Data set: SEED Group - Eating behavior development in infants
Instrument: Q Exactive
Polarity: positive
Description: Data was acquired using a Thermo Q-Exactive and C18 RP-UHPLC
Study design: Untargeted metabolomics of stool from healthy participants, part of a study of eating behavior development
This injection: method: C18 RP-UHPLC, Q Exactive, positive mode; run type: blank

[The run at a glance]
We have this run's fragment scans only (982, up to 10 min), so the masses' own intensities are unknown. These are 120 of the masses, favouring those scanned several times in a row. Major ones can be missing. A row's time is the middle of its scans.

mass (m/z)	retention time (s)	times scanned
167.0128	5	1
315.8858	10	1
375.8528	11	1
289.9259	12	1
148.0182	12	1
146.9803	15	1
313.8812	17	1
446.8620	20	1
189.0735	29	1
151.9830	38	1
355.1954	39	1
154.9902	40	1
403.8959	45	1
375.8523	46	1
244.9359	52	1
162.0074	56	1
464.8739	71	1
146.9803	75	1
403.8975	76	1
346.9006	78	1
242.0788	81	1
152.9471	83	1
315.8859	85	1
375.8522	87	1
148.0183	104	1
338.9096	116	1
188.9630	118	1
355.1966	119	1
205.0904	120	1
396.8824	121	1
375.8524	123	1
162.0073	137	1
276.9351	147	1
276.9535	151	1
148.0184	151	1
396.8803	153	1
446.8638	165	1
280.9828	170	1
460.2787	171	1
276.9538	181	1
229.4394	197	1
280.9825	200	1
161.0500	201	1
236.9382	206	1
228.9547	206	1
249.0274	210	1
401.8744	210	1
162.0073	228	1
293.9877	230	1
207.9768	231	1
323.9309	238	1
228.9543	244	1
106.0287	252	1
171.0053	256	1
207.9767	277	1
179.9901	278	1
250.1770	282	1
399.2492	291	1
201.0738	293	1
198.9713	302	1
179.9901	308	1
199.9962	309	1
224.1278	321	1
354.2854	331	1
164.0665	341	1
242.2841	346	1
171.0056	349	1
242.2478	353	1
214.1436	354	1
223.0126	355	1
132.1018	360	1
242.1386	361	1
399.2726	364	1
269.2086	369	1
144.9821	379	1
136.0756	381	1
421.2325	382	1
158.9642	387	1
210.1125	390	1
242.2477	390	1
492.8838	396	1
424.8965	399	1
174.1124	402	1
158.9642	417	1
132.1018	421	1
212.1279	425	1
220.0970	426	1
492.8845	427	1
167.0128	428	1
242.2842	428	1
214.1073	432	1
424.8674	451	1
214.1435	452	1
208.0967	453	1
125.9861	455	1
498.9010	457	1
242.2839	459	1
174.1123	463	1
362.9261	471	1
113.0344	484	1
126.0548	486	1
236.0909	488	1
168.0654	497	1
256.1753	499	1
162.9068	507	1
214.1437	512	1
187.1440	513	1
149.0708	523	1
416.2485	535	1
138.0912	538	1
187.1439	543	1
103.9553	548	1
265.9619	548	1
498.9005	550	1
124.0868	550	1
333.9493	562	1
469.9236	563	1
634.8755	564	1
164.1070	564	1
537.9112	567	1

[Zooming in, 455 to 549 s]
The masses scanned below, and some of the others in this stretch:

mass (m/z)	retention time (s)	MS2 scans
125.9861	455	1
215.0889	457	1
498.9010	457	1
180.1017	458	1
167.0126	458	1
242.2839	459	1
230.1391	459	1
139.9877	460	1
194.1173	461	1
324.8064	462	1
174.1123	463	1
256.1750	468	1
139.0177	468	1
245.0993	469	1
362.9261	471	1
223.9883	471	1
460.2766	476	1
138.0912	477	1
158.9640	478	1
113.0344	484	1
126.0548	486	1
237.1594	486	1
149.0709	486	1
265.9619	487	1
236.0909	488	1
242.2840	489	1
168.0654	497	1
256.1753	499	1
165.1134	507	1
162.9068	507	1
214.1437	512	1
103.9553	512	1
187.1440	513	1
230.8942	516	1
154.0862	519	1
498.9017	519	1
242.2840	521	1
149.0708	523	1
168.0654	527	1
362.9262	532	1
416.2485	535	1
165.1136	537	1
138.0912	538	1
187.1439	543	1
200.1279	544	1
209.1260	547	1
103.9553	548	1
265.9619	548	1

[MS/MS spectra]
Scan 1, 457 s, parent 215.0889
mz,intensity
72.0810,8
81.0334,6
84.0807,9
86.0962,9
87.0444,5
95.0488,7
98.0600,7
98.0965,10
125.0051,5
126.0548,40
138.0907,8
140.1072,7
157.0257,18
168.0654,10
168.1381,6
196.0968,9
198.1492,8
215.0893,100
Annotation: Fragments with one fitting formula: 98.0600 C5H8NO+, 87.0444 C4H7O2+, 84.0807 C5H10N+, 72.0810 C4H10N+. Possible markers: 84.0807 (lysine or pipecolate immonium). No formula scored well. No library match.

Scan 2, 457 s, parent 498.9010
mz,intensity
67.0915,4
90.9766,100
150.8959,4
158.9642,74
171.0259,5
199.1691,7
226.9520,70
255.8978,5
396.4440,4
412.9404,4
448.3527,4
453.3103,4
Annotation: Likely salt cluster ion. Confidence 0.96.

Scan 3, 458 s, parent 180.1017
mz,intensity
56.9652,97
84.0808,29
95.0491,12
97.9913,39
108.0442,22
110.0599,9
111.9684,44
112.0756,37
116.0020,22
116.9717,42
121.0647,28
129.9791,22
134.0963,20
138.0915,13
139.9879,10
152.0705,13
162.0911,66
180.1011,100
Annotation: C10H14NO2+; most likely C10H13NO2 as [M+H]+. No structure assigned.

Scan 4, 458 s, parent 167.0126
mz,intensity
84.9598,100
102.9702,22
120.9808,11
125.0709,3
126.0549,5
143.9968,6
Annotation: Likely inorganic or metal-containing ion. Confidence 0.80.

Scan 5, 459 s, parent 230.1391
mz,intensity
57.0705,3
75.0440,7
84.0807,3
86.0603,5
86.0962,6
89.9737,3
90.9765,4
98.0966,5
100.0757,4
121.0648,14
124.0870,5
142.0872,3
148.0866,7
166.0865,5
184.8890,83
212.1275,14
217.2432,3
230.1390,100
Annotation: Best ion formula, uncertain: C11H20NO4+. This scan alone may not settle the call.

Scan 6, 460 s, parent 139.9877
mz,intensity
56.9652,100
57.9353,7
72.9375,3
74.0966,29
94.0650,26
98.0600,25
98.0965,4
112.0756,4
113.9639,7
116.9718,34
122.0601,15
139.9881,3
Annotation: No formula scored well. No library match.

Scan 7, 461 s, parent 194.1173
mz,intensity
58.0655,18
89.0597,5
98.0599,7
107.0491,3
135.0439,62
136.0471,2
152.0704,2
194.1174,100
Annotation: [M]+ of C11H16NO2; best candidate, uncertain: (4-carboxyphenyl)methyl-trimethylazanium, C[N+](C)(C)Cc1ccc(C(=O)O)cc1. Confidence 0.56.
Peak assignments: 58.0655 C3H8N+; 98.0599 C5H8NO+ (C6H8O lost); 107.0491 C7H7O+ (C4H9NO lost); 135.0439 C8H7O2+ (C3H9N lost); 194.1174 precursor
Candidates for C11H16NO2 [M]+, with the chance of each: 0.56 (4-carboxyphenyl)methyl-trimethylazanium, C[N+](C)(C)Cc1ccc(C(=O)O)cc1; 0.06 (3-carboxyphenyl)methyl-trimethylazanium, C[N+](C)(C)Cc1cccc(C(=O)O)c1; 0.38 none of these

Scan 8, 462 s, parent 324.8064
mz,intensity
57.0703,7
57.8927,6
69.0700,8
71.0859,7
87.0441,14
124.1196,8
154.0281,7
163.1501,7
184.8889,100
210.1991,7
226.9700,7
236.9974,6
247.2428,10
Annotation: Fragments with one fitting formula: 87.0441 C4H7O2+, 71.0859 C5H11+, 69.0700 C5H9+, 57.0703 C4H9+. No formula scored well. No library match.

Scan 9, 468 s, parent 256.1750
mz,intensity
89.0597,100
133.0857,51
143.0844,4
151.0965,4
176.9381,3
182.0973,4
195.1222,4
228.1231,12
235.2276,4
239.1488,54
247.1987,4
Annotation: Likely pentaethylene glycol, OCCOCCOCCOCCOCCO or a close isomer (C10H22O6, [M+NH4]+). Confidence 0.74. Class: Organooxygen compounds.
Peak assignments: 89.0597 C4H9O2+; 133.0857 C6H13O3+; 151.0965 C6H15O4+; 195.1222 C8H19O5+ (C2H7NO lost); 239.1488 C10H23O6+ (NH3 lost)
Candidates for C10H22O6 [M+NH4]+, with the chance of each: 0.45 pentaethylene glycol, OCCOCCOCCOCCOCCO; 0.55 none of these

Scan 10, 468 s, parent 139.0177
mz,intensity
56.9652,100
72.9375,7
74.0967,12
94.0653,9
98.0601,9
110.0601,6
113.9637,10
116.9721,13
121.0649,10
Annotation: Likely inorganic or metal-containing ion. Confidence 0.80.

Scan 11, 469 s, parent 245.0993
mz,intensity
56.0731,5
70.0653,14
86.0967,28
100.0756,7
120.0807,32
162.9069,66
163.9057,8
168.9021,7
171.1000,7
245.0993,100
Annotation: Mass differences fit C2H2O3 to 171.1000. Fragments with one fitting formula: 120.0807 C8H10N+, 100.0756 C5H10NO+, 86.0967 C5H12N+, 70.0653 C4H8N+. Possible markers: 120.0807 (phenylalanine immonium), 86.0967 (leucine or isoleucine immonium), 70.0653 (proline immonium). No formula scored well. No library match.

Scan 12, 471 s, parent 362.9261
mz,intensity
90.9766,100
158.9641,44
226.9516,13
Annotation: Likely salt cluster ion. Confidence 0.94.

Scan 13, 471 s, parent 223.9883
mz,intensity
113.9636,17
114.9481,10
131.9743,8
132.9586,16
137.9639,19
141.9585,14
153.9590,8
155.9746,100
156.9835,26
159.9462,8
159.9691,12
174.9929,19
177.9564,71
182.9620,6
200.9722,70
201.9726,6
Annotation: Likely inorganic or metal-containing ion. Confidence 0.80.

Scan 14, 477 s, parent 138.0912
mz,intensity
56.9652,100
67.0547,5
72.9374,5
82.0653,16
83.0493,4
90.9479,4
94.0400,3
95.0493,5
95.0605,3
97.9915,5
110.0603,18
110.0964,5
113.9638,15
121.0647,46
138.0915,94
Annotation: Composition C8H12NO+; not identified further.

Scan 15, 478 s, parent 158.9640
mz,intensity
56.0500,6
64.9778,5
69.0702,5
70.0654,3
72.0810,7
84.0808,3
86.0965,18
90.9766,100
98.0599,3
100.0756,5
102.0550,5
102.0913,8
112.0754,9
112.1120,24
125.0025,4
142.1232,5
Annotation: Likely salt cluster ion. This scan alone may not settle the call. Confidence 0.78.

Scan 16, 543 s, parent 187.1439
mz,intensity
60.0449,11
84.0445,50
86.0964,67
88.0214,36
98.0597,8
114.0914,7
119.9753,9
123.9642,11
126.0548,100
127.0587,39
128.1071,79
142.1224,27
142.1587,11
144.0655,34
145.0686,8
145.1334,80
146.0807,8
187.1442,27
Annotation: C9H19N2O2+; most likely C9H18N2O2 as [M+H]+. No structure assigned. Confidence 0.94.
Peak assignments: 60.0449 C2H6NO+; 84.0445 C4H6NO+; 86.0964 C5H12N+; 98.0597 C5H8NO+ (C4H11NO lost); 114.0914 C6H12NO+ (C3H7NO lost); 128.1071 C7H14NO+ (C2H5NO lost); 142.1224 C8H16NO+ (CH3NO lost); 145.1334 C7H17N2O+ (C2H2O lost); 187.1442 precursor
Candidates for C9H18N2O2 [M+H]+, with the chance of each: 0.23 N-(5-acetamidopentyl)acetamide, CC(=O)NCCCCCNC(C)=O; 0.77 none of these

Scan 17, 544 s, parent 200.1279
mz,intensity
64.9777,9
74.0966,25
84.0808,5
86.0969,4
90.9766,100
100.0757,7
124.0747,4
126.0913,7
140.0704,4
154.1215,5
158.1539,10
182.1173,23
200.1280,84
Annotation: Best ion formula, uncertain: C10H18NO3+.

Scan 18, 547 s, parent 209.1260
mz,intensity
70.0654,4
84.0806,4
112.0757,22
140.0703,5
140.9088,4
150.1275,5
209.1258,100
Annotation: C9H18N2NaO2+; most likely C9H18N2O2 as [M+Na]+. No structure assigned. This ion alone may not settle the call. Confidence 0.85.
Peak assignments: 70.0654 C4H8N+; 84.0806 C5H10N+; 112.0757 C6H10NO+ (C3H8NNaO lost); 140.0703 C7H10NO2+; 209.1258 precursor

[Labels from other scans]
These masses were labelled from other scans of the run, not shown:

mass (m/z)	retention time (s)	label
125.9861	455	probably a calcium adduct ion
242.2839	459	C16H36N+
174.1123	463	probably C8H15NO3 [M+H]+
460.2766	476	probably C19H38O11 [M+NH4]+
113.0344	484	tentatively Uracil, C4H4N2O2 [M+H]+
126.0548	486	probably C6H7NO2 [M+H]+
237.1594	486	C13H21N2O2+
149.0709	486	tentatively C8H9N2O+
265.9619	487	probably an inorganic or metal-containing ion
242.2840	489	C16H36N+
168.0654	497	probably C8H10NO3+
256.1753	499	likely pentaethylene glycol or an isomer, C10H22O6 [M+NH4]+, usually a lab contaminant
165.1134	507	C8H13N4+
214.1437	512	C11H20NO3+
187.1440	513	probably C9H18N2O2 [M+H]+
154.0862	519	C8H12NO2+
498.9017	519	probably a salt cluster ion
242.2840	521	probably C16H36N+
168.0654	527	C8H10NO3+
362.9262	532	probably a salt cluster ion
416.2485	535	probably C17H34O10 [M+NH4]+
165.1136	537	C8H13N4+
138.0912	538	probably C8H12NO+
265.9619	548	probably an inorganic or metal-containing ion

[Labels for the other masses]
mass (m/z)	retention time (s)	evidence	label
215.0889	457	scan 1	no label
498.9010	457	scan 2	probably a salt cluster ion
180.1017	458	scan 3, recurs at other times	probably C10H13NO2 [M+H]+ (perhaps background, or a peak's tail)
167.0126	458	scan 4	probably an inorganic or metal-containing ion
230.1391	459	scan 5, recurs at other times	tentatively C11H20NO4+ (perhaps background, or a peak's tail)
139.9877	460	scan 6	no label
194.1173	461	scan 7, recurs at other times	tentatively (4-carboxyphenyl)methyl-trimethylazanium, C11H16NO2 [M]+, usually a lab contaminant (perhaps background, or a peak's tail)
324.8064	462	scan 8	no label
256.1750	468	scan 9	likely pentaethylene glycol or an isomer, C10H22O6 [M+NH4]+, usually a lab contaminant
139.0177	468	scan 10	probably an inorganic or metal-containing ion
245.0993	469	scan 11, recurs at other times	no label (perhaps background, or a peak's tail)
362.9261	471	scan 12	probably a salt cluster ion
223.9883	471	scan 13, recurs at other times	probably an inorganic or metal-containing ion (perhaps background, or a peak's tail)
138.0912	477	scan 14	probably C8H12NO+
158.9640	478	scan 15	probably a salt cluster ion
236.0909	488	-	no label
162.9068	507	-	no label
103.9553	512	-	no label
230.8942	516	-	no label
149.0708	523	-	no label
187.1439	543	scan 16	probably C9H18N2O2 [M+H]+
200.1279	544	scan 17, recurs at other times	tentatively C10H18NO3+ (perhaps background, or a peak's tail)
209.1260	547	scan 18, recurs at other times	probably C9H18N2O2 [M+Na]+ (perhaps background, or a peak's tail)
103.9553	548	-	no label